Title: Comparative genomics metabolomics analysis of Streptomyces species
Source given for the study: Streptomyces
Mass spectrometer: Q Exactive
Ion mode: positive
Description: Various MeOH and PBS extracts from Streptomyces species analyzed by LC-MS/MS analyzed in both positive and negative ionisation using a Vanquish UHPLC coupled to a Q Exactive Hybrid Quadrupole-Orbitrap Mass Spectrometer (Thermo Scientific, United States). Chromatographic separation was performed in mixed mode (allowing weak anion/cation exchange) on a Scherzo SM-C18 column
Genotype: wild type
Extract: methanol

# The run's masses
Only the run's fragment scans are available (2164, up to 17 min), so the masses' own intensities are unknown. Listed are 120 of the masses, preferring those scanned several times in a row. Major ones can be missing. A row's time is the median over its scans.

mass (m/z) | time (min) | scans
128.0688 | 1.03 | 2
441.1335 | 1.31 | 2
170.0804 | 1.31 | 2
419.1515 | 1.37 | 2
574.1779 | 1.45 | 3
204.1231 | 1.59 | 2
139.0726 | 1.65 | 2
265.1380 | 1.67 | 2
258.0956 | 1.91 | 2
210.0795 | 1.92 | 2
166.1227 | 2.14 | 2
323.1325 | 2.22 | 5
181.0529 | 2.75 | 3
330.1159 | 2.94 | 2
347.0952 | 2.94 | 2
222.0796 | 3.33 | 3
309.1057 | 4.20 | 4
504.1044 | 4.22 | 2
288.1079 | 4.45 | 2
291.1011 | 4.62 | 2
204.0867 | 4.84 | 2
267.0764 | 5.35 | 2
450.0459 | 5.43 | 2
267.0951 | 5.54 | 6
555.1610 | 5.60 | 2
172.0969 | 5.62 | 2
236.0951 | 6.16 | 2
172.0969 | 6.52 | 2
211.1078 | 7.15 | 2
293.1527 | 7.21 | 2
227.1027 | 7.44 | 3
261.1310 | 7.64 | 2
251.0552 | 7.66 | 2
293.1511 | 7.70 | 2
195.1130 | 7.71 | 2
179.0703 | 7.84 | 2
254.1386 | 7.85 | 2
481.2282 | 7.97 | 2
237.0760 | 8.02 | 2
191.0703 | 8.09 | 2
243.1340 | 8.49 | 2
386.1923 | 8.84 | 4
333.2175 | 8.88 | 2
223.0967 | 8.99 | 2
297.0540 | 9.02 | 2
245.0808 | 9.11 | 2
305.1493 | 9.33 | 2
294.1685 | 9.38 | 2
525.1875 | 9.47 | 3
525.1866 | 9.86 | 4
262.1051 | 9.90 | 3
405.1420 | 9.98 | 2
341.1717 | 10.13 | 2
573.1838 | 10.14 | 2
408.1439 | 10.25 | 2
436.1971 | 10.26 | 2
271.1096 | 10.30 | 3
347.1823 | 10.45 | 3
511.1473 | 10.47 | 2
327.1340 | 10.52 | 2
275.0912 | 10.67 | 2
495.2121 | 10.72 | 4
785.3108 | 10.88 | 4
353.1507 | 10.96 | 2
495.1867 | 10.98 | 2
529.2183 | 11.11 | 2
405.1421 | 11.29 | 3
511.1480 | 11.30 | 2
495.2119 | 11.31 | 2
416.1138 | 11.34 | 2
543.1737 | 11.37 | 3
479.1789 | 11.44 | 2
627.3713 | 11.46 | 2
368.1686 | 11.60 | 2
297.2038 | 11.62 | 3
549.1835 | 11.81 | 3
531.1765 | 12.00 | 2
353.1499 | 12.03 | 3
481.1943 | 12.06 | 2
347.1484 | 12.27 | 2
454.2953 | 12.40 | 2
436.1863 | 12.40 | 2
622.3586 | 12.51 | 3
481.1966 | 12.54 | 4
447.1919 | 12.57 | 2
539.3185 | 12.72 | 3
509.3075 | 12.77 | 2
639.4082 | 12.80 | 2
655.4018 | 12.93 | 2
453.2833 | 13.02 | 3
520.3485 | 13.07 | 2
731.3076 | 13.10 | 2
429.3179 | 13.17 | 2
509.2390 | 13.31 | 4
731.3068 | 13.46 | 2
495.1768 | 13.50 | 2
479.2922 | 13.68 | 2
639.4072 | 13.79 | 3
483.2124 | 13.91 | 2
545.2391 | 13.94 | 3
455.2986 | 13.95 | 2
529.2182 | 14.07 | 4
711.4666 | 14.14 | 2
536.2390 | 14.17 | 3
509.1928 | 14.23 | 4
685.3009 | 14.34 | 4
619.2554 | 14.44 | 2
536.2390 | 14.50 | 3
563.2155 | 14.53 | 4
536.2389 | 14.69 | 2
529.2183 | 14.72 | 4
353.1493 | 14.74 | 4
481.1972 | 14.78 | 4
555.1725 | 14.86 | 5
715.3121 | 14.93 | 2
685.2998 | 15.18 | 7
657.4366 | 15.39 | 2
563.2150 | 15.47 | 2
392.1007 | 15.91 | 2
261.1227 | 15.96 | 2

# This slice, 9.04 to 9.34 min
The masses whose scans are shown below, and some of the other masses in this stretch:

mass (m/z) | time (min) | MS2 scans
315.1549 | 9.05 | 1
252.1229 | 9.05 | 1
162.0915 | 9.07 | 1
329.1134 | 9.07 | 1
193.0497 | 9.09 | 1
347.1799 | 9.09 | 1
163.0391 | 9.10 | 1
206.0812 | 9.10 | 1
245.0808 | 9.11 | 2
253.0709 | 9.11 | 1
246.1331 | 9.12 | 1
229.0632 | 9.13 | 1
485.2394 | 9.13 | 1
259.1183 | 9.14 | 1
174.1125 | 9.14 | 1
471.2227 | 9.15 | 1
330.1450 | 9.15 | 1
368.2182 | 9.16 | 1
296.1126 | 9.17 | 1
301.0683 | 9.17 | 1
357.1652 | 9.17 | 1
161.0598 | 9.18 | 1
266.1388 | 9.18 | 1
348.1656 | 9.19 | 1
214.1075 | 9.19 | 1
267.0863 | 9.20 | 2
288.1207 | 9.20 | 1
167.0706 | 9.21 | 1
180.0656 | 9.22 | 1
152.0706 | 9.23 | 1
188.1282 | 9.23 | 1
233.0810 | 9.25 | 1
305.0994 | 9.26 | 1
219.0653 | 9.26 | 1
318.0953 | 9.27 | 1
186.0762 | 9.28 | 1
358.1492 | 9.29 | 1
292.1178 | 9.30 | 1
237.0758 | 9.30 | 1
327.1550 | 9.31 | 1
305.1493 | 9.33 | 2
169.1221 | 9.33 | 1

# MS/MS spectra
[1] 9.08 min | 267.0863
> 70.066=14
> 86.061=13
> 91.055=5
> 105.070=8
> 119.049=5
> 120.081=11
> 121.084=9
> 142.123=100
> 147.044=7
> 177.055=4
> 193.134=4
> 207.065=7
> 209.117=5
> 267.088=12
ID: Fragments with one fitting formula: 120.081 C8H10N+, 105.070 C8H9+, 86.061 C4H8NO+.

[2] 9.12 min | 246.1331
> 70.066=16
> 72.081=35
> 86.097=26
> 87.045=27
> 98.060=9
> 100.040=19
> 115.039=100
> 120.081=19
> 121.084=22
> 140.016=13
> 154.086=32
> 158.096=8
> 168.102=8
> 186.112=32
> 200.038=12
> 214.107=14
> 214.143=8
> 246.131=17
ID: Likely formula C11H19NO5 ([M+H]+, ion C11H20NO5+).
Annotated peaks: 246.131 = C11H20NO5+ (precursor) | 214.107 = C10H16NO4+ loss of CH4O | 186.112 = C9H16NO3+ loss of C2H4O2 | 168.102 = C9H14NO2+ loss of C2H6O3 | 154.086 = C8H12NO2+ loss of C3H8O3 | 120.081 = C8H10N+ | 115.039 = C5H7O3+ | 100.040 = C4H6NO2+ | 98.060 = C5H8NO+ | 87.045 = C4H7O2+ | 86.097 = C5H12N+ | 72.081 = C4H10N+ | 70.066 = C4H8N+

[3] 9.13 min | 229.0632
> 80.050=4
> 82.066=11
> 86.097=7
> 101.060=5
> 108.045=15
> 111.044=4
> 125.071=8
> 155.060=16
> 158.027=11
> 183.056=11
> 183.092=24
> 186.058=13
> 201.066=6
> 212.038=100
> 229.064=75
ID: The ion is C9H13N2O3S+. Class: Carboxylic acids and derivatives.
Annotated peaks: 229.064 = C9H13N2O3S+ (precursor) | 212.038 = C9H10NO3S+ loss of NH3 | 186.058 = C8H12NO2S+ loss of HNCO | 158.027 = C6H8NO2S+ loss of C3H5NO | 125.071 = C6H9N2O+ | 111.044 = C6H7O2+ | 108.045 = C6H6NO+ | 101.060 = C5H9O2+ | 82.066 = C5H8N+ | 80.050 = C5H6N+

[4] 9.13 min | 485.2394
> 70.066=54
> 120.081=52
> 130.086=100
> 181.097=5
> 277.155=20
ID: Likely formula C25H32N4O6 ([M+H]+, ion C25H33N4O6+).
Candidates for C25H32N4O6 [M+H]+, with the chance of each: COC(=O)C1CCCN1C(=O)C(Cc1ccccc1)NC(=O)C1CCCN1C(=O)C1CCC(=O)N1 (in silico): 18% | none of these: 82%
Annotated peaks: 277.155 = C15H21N2O3+ | 181.097 = C9H13N2O2+ | 130.086 = C6H12NO2+ | 120.081 = C8H10N+ | 70.066 = C4H8N+

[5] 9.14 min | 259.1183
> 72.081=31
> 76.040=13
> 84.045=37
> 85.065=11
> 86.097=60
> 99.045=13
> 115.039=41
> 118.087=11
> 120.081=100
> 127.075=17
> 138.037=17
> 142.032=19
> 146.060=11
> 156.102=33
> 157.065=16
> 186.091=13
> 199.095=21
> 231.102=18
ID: Losses from the precursor: C5H8O4 to 127.075. Fragments with one fitting formula: 156.102 C8H14NO2+, 146.060 C9H8NO+, 127.075 C7H11O2+, 120.081 C8H10N+, 118.087 C5H12NO2+, 115.039 C5H7O3+, 99.045 C5H7O2+, 86.097 C5H12N+, 85.065 C5H9O+, 84.045 C4H6NO+, 76.040 C2H6NO2+. Possible markers: 120.081 (phenylalanine immonium), 86.097 (leucine or isoleucine immonium), 84.045 (glutamate or glutamine fragment).

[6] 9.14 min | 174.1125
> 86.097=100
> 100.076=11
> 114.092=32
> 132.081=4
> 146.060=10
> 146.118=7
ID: Likely formula C8H15NO3 ([M+H]+, ion C8H16NO3+). Class: Carboxylic acids and derivatives.
Annotated peaks: 146.118 = C7H16NO2+ loss of CO | 114.092 = C6H12NO+ loss of C2H4O2 | 100.076 = C5H10NO+ loss of C3H6O2 | 86.097 = C5H12N+ loss of C3H4O3

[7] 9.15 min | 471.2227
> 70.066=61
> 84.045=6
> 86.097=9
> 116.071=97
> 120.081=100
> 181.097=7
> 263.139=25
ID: Likely formula C24H30N4O6 ([M+H]+, ion C24H31N4O6+). Class: Polypeptides.
Candidates, with the chance of each: O=C1CCC(C(=O)N2CCCC2C(=O)NC(Cc2ccccc2)C(=O)N2CCCC2C(=O)O)N1 as [M+H]+ (in silico): 7% | O=C1CCC(C(=O)N2CCCC2C(=O)N2CCCC2C(=O)NC(Cc2ccccc2)C(=O)O)N1 as [M+H]+ (in silico): 5% | NC(CCC(=O)O)C(=O)N1CCCC1C(=O)NC(Cc1ccccc1)C(=O)N1CCCC1C(=O)O as [M+H-H2O]+ (in silico): 3% | none of these: 85%
Annotated peaks: 263.139 = C14H19N2O3+ | 181.097 = C9H13N2O2+ | 120.081 = C8H10N+ | 116.071 = C5H10NO2+ | 86.097 = C5H12N+ | 84.045 = C4H6NO+ | 70.066 = C4H8N+

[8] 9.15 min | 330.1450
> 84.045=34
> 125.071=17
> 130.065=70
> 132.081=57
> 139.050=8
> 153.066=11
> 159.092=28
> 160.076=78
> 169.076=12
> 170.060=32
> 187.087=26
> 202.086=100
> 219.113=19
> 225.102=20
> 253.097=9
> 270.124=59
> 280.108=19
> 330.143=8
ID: Likely formula C17H19N3O4 ([M+H]+, ion C17H20N3O4+).
Annotated peaks: 330.143 = C17H20N3O4+ (precursor) | 280.108 = C16H14N3O2+ | 270.124 = C15H16N3O2+ loss of C2H4O2 | 253.097 = C15H13N2O2+ loss of C2H7NO2 | 225.102 = C14H13N2O+ | 219.113 = C12H15N2O2+ | 202.086 = C12H12NO2+ | 187.087 = C11H11N2O+ | 170.060 = C11H8NO+ | 169.076 = C11H9N2+ | 160.076 = C10H10NO+ | 159.092 = C10H11N2+ | 153.066 = C7H9N2O2+ | 139.050 = C6H7N2O2+ | 132.081 = C9H10N+ | 130.065 = C9H8N+ | 125.071 = C6H9N2O+ | 84.045 = C4H6NO+

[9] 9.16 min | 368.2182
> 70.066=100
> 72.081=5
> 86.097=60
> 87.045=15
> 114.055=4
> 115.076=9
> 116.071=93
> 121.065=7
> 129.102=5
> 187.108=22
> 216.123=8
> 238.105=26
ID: Likely formula C18H29N3O5 ([M+H]+, ion C18H30N3O5+).
Annotated peaks: 216.123 = C10H18NO4+ | 187.108 = C8H15N2O3+ | 129.102 = C6H13N2O+ | 121.065 = C8H9O+ | 116.071 = C5H10NO2+ | 115.076 = C6H11O2+ | 114.055 = C5H8NO2+ | 87.045 = C4H7O2+ | 86.097 = C5H12N+ | 72.081 = C4H10N+ | 70.066 = C4H8N+

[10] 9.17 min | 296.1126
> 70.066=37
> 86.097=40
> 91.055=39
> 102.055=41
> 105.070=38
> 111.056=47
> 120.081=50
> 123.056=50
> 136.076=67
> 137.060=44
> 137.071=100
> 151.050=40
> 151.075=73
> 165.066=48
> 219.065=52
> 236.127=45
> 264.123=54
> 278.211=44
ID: Likely formula C14H17NO6 ([M+H]+, ion C14H18NO6+). This scan alone may not settle the call.
Annotated peaks: 219.065 = C12H11O4+ loss of C2H7NO2 | 151.075 = C9H11O2+ | 137.060 = C8H9O2+ | 136.076 = C8H10NO+ | 120.081 = C8H10N+ | 105.070 = C8H9+ | 102.055 = C4H8NO2+ | 91.055 = C7H7+ | 86.097 = C5H12N+ | 70.066 = C4H8N+

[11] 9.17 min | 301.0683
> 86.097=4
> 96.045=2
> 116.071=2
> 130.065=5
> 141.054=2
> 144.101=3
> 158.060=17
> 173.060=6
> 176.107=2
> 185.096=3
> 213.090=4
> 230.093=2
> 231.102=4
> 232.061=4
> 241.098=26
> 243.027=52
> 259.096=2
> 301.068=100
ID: [M+Na]+ of C14H14O6; a weak lead is Citreoisocoumarin, CC(=O)CC(O)Cc1cc2cc(O)cc(O)c2c(=O)o1 or something close to it. This ion alone may not settle the call.
Annotated peaks: 301.068 = C14H14NaO6+ (precursor) | 243.027 = C11H8NaO5+ loss of C3H6O | 173.060 = C11H9O2+ | 141.054 = C7H9O3+

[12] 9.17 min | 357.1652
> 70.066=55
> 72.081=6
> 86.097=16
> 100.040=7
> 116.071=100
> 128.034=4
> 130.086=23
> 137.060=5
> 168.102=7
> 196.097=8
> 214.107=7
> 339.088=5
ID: Likely formula C16H24N2O7 ([M+H]+, ion C16H25N2O7+). Class: Carboxylic acids and derivatives.
Annotated peaks: 214.107 = C10H16NO4+ | 196.097 = C10H14NO3+ | 168.102 = C9H14NO2+ | 137.060 = C8H9O2+ | 130.086 = C6H12NO2+ | 128.034 = C5H6NO3+ | 116.071 = C5H10NO2+ | 100.040 = C4H6NO2+ | 86.097 = C5H12N+ | 72.081 = C4H10N+ | 70.066 = C4H8N+

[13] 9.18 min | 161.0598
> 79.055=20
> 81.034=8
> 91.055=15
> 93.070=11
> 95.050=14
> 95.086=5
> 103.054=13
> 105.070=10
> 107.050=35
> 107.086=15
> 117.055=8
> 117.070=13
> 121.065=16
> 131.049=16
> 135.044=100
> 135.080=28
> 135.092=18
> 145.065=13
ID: The ion is C10H9O2+.
Annotated peaks: 135.044 = C8H7O2+ loss of C2H2 | 131.049 = C9H7O+ loss of CH2O | 117.070 = C9H9+ loss of CO2 | 107.050 = C7H7O+ loss of C3H2O | 105.070 = C8H9+ loss of C2O2 | 103.054 = C8H7+ loss of C2H2O2 | 95.050 = C6H7O+ loss of C4H2O | 91.055 = C7H7+ loss of C3H2O2 | 81.034 = C5H5O+ loss of C5H4O | 79.055 = C6H7+ loss of C4H2O2

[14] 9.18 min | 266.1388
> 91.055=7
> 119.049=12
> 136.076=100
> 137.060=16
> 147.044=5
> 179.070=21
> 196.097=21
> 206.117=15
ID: The ion is C14H20NO4+. Class: Carboxylic acids and derivatives.
Annotated peaks: 206.117 = C12H16NO2+ loss of C2H4O2 | 196.097 = C10H14NO3+ loss of C4H6O | 179.070 = C10H11O3+ loss of C4H9NO | 147.044 = C9H7O2+ | 137.060 = C8H9O2+ | 136.076 = C8H10NO+ | 119.049 = C8H7O+ | 91.055 = C7H7+

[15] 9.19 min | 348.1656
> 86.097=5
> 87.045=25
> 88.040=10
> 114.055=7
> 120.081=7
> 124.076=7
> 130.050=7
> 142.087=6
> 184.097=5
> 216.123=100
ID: Ion formula probably C15H26NO8+.
Annotated peaks: 216.123 = C10H18NO4+ | 184.097 = C9H14NO3+ | 142.087 = C7H12NO2+ | 130.050 = C5H8NO3+ | 124.076 = C7H10NO+ | 120.081 = C8H10N+ | 114.055 = C5H8NO2+ | 88.040 = C3H6NO2+ | 87.045 = C4H7O2+ | 86.097 = C5H12N+

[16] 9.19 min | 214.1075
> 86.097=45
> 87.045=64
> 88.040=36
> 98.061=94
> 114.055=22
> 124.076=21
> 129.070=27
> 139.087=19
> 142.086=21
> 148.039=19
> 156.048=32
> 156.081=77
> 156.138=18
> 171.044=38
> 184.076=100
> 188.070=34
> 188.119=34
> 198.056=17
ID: Fragments with one fitting formula: 139.087 C7H11N2O+, 124.076 C7H10NO+, 114.055 C5H8NO2+, 98.061 C5H8NO+, 88.040 C3H6NO2+, 87.045 C4H7O2+, 86.097 C5H12N+.

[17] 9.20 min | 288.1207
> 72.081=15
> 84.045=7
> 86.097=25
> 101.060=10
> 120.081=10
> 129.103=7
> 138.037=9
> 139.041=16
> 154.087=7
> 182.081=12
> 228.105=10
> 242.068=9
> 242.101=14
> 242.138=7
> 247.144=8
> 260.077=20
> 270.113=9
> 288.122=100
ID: Likely formula C14H19NO4 ([M+Na]+, ion C14H19NNaO4+). Class: Carboxylic acids and derivatives. This ion alone may not settle the call.
Annotated peaks: 288.122 = C14H19NNaO4+ (precursor) | 182.081 = C9H12NO3+ | 154.087 = C8H12NO2+ | 139.041 = C8H6NNa+• | 120.081 = C8H10N+ | 101.060 = C5H9O2+ | 86.097 = C5H12N+ | 84.045 = C4H6NO+ | 72.081 = C4H10N+

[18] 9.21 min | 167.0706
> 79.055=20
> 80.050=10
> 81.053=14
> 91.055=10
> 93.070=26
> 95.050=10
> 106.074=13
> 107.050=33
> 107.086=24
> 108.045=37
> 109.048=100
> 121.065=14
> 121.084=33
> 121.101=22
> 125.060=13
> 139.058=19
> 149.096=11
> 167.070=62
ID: Likely formula C9H10O3 ([M+H]+, ion C9H11O3+).

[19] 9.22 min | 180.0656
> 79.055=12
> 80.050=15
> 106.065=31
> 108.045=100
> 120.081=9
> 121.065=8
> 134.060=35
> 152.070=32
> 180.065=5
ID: The ion is C9H10NO3+.
Candidates, with the chance of each: 2-[2-formyl-5-(hydroxymethyl)pyrrol-1-yl]propanoic acid, CC(C(=O)O)n1c(C=O)ccc1CO as [M+H-H2O]+ (in silico): 17% | CC1C(=O)OCc2ccc(C=O)n21 as [M+H]+: 4% | none of these: 79%
Annotated peaks: 180.065 = C9H10NO3+ (precursor) | 152.070 = C8H10NO2+ loss of CO | 134.060 = C8H8NO+ loss of CH2O2 | 121.065 = C8H9O+ loss of CHNO2 | 108.045 = C6H6NO+ loss of C3H4O2 | 106.065 = C7H8N+ loss of C2H2O3 | 80.050 = C5H6N+ | 79.055 = C6H7+

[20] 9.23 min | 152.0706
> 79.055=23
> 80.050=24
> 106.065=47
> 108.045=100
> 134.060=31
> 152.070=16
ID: The ion is C8H10NO2+. Possibly formed in the source.
Annotated peaks: 152.070 = C8H10NO2+ (precursor) | 134.060 = C8H8NO+ loss of H2O | 108.045 = C6H6NO+ loss of C2H4O | 106.065 = C7H8N+ loss of CH2O2 | 80.050 = C5H6N+ loss of C3H4O2 | 79.055 = C6H7+ loss of C2H3NO2

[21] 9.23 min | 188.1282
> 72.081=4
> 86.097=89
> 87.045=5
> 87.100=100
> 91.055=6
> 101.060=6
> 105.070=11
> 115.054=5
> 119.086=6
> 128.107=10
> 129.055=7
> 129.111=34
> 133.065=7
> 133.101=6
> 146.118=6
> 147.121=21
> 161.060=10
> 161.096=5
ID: Likely formula C9H17NO3 ([M+H]+, ion C9H18NO3+). Much of the strong signal is not assigned to this ion.

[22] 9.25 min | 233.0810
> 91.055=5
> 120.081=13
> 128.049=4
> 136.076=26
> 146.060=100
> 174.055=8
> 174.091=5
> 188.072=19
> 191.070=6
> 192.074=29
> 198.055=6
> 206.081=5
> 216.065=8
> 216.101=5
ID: Probably not a sample metabolite as such: calcium adduct ion, CaC7H17N2O4+.

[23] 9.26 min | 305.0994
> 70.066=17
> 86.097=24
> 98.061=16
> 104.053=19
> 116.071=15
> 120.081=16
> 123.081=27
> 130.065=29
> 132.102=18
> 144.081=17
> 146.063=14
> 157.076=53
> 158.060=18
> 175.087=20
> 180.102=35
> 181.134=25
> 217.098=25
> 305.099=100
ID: Fragments with one fitting formula: 158.060 C10H8NO+, 157.076 C10H9N2+, 144.081 C10H10N+, 132.102 C6H14NO2+, 130.065 C9H8N+, 123.081 C8H11O+, 120.081 C8H10N+, 116.071 C5H10NO2+, 98.061 C5H8NO+, 86.097 C5H12N+. Possible markers: 130.065 (indole methylene), 120.081 (phenylalanine immonium), 86.097 (leucine or isoleucine immonium). Formula candidates: C12H21N2O3S2+, score 0.10.

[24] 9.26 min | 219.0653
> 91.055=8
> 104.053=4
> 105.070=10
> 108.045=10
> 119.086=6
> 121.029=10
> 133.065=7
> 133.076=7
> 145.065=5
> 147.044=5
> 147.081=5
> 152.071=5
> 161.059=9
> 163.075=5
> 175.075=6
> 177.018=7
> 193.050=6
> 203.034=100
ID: The ion is C12H11O4+.
Annotated peaks: 203.034 = C11H7O4+ loss of CH4 | 193.050 = C10H9O4+ loss of C2H2 | 177.018 = C9H5O4+ loss of C3H6 | 175.075 = C11H11O2+ loss of CO2 | 163.075 = C10H11O2+ loss of C2O2 | 161.059 = C10H9O2+ loss of C2H2O2 | 147.081 = C10H11O+ loss of C2O3 | 147.044 = C9H7O2+ loss of C3H4O2 | 145.065 = C10H9O+ loss of C2H2O3 | 133.065 = C9H9O+ loss of C3H2O3 | 121.029 = C7H5O2+ loss of C5H6O2 | 119.086 = C9H11+ loss of C3O4 | 105.070 = C8H9+ | 91.055 = C7H7+

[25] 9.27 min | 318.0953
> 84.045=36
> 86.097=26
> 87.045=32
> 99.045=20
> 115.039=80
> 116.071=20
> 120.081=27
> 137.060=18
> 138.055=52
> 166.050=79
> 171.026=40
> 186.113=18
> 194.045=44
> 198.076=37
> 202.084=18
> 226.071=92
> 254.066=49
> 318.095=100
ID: Ion formula probably C14H17NNaO6+. This ion alone may not settle the call.
Annotated peaks: 318.095 = C14H17NNaO6+ (precursor) | 254.066 = C11H12NO6+ loss of C3H5Na | 226.071 = C10H12NO5+ loss of C4H5NaO | 202.084 = C10H13NNaO2+ | 198.076 = C9H12NO4+ | 194.045 = C9H8NO4+ | 171.026 = C5H8NaO5+ | 166.050 = C8H8NO3+ | 138.055 = C7H8NO2+ | 137.060 = C8H9O2+ | 120.081 = C8H10N+ | 116.071 = C5H10NO2+ | 115.039 = C5H7O3+ | 99.045 = C5H7O2+ | 87.045 = C4H7O2+ | 86.097 = C5H12N+ | 84.045 = C4H6NO+

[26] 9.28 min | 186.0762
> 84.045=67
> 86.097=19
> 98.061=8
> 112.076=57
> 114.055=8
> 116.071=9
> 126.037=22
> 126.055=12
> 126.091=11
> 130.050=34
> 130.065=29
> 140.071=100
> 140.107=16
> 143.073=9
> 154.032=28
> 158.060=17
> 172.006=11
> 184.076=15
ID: The ion is C8H12NO4+. Possibly formed in the source.
Annotated peaks: 140.071 = C7H10NO2+ loss of CH2O2 | 130.050 = C5H8NO3+ loss of C3H4O | 126.055 = C6H8NO2+ loss of C2H4O2 | 116.071 = C5H10NO2+ loss of C3H2O2 | 114.055 = C5H8NO2+ loss of C3H4O2 | 112.076 = C6H10NO+ loss of C2H2O3 | 98.061 = C5H8NO+ loss of C3H4O3 | 86.097 = C5H12N+ loss of C3O4 | 84.045 = C4H6NO+

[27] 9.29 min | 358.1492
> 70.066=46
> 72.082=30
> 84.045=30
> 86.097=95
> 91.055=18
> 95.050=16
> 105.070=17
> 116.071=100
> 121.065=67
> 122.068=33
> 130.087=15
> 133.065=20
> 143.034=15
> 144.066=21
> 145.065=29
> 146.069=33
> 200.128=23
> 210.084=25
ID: Fragments with one fitting formula: 145.065 C10H9O+, 144.066 C6H10NO3+, 143.034 C6H7O4+, 130.087 C6H12NO2+, 121.065 C8H9O+, 116.071 C5H10NO2+, 105.070 C8H9+, 95.050 C6H7O+, 91.055 C7H7+, 86.097 C5H12N+, 84.045 C4H6NO+. Possible markers: 91.055 (benzyl or tropylium), 86.097 (leucine or isoleucine immonium), 84.045 (glutamate or glutamine fragment). Formula candidates: C16H24NO8+, score 0.25.

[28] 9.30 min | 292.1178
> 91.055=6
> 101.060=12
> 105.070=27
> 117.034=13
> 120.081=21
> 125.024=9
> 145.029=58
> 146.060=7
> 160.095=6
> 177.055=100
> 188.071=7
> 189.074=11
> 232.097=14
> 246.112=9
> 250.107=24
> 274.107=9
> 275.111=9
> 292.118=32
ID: Likely formula C15H17NO5 ([M+H]+, ion C15H18NO5+).
Annotated peaks: 292.118 = C15H18NO5+ (precursor) | 274.107 = C15H16NO4+ loss of H2O | 250.107 = C13H16NO4+ loss of C2H2O | 246.112 = C14H16NO3+ loss of CH2O2 | 232.097 = C13H14NO3+ loss of C2H4O2 | 188.071 = C11H10NO2+ | 177.055 = C10H9O3+ | 146.060 = C9H8NO+ | 145.029 = C9H5O2+ | 125.024 = C6H5O3+ | 120.081 = C8H10N+ | 117.034 = C8H5O+ | 105.070 = C8H9+ | 101.060 = C5H9O2+ | 91.055 = C7H7+

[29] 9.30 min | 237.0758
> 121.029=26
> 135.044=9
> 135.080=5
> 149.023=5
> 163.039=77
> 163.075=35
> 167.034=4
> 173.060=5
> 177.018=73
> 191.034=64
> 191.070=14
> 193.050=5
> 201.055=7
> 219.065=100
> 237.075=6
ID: [M+H]+ of C12H12O5; best candidate, uncertain: Orthosporin, CC(O)Cc1cc2cc(O)cc(O)c2c(=O)o1. Class: Isocoumarins and derivatives.
Candidates for C12H12O5 [M+H]+, with the chance of each: Orthosporin, CC(O)Cc1cc2cc(O)cc(O)c2c(=O)o1: 67% | none of these: 33%
Annotated peaks: 237.075 = C12H13O5+ (precursor) | 219.065 = C12H11O4+ loss of H2O | 201.055 = C12H9O3+ loss of 2 H2O | 193.050 = C10H9O4+ loss of C2H4O | 191.070 = C11H11O3+ loss of CH2O2 | 191.034 = C10H7O4+ loss of C2H6O | 177.018 = C9H5O4+ loss of C3H8O | 173.060 = C11H9O2+ loss of CH2O2 + H2O | 167.034 = C8H7O4+ loss of C4H6O | 163.075 = C10H11O2+ loss of C2H2O3 | 163.039 = C9H7O3+ loss of C3H6O2 | 149.023 = C8H5O3+ loss of C4H8O2 | 135.080 = C9H11O+ | 135.044 = C8H7O2+ | 121.029 = C7H5O2+

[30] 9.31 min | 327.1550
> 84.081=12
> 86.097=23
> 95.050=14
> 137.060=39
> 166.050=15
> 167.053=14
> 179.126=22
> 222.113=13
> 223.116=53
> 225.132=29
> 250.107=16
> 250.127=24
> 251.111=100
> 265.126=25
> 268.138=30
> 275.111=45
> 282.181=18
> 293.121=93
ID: Fragments with one fitting formula: 166.050 C8H8NO3+, 95.050 C6H7O+, 86.097 C5H12N+, 84.081 C5H10N+. Possible markers: 86.097 (leucine or isoleucine immonium).

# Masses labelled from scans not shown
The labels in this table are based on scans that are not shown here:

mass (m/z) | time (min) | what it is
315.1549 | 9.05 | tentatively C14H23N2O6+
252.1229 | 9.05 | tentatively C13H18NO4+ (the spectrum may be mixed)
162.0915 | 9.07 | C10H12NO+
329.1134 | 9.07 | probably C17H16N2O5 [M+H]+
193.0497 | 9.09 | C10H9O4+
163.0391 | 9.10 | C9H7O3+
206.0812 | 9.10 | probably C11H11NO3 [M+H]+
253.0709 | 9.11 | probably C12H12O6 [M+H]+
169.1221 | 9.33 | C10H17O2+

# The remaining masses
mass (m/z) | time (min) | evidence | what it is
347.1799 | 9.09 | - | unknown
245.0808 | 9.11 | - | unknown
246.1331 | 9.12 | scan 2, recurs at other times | probably C11H19NO5 [M+H]+ (perhaps background, or a peak's tail)
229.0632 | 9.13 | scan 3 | C9H13N2O3S+
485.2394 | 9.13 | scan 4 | probably C25H32N4O6 [M+H]+
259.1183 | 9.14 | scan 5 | unknown
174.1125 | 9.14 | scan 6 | probably C8H15NO3 [M+H]+
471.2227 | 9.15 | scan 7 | probably C24H30N4O6 [M+H]+
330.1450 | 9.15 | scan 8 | probably C17H19N3O4 [M+H]+
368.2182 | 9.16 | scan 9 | probably C18H29N3O5 [M+H]+
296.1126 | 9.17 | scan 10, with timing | probably [M+NH4]+ of the molecule that gives 301.0683 (tentatively Citreoisocoumarin or an isomer)
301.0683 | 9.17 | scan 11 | tentatively Citreoisocoumarin or an isomer, C14H14O6 [M+Na]+
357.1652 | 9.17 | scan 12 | probably C16H24N2O7 [M+H]+
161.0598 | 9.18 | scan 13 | C10H9O2+
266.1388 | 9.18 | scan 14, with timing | probably [M+H]+ of the molecule that gives 288.1207 (C14H19NO4)
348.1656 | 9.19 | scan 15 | tentatively C15H26NO8+
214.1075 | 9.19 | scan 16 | unknown
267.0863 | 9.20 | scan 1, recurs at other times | unknown (perhaps background, or a peak's tail)
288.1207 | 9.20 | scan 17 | probably C14H19NO4 [M+Na]+
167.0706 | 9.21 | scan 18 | probably C9H10O3 [M+H]+
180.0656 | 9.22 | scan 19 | C9H10NO3+
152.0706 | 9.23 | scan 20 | C8H10NO2+
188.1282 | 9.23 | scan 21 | probably C9H17NO3 [M+H]+ (the spectrum may be mixed)
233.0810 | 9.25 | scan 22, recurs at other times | probably a calcium adduct ion (perhaps background, or a peak's tail)
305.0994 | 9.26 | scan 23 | unknown
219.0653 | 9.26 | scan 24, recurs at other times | C12H11O4+ (perhaps background, or a peak's tail)
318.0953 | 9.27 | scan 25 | tentatively C14H17NNaO6+
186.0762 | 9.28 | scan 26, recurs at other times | C8H12NO4+ (perhaps background, or a peak's tail)
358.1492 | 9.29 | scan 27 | unknown
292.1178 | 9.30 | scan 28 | probably C15H17NO5 [M+H]+
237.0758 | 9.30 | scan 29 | tentatively Orthosporin, C12H12O5 [M+H]+
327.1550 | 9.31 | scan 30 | unknown
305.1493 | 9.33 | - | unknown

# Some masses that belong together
- At 9.17 min, 2 masses probably come from one molecule, tentatively Citreoisocoumarin or an isomer (C14H14O6): 301.0683 [M+Na]+ and 296.1126 [M+NH4]+.
- At 9.20 min, 2 masses probably come from one molecule, C14H19NO4: 288.1207 [M+Na]+ and 266.1388 [M+H]+.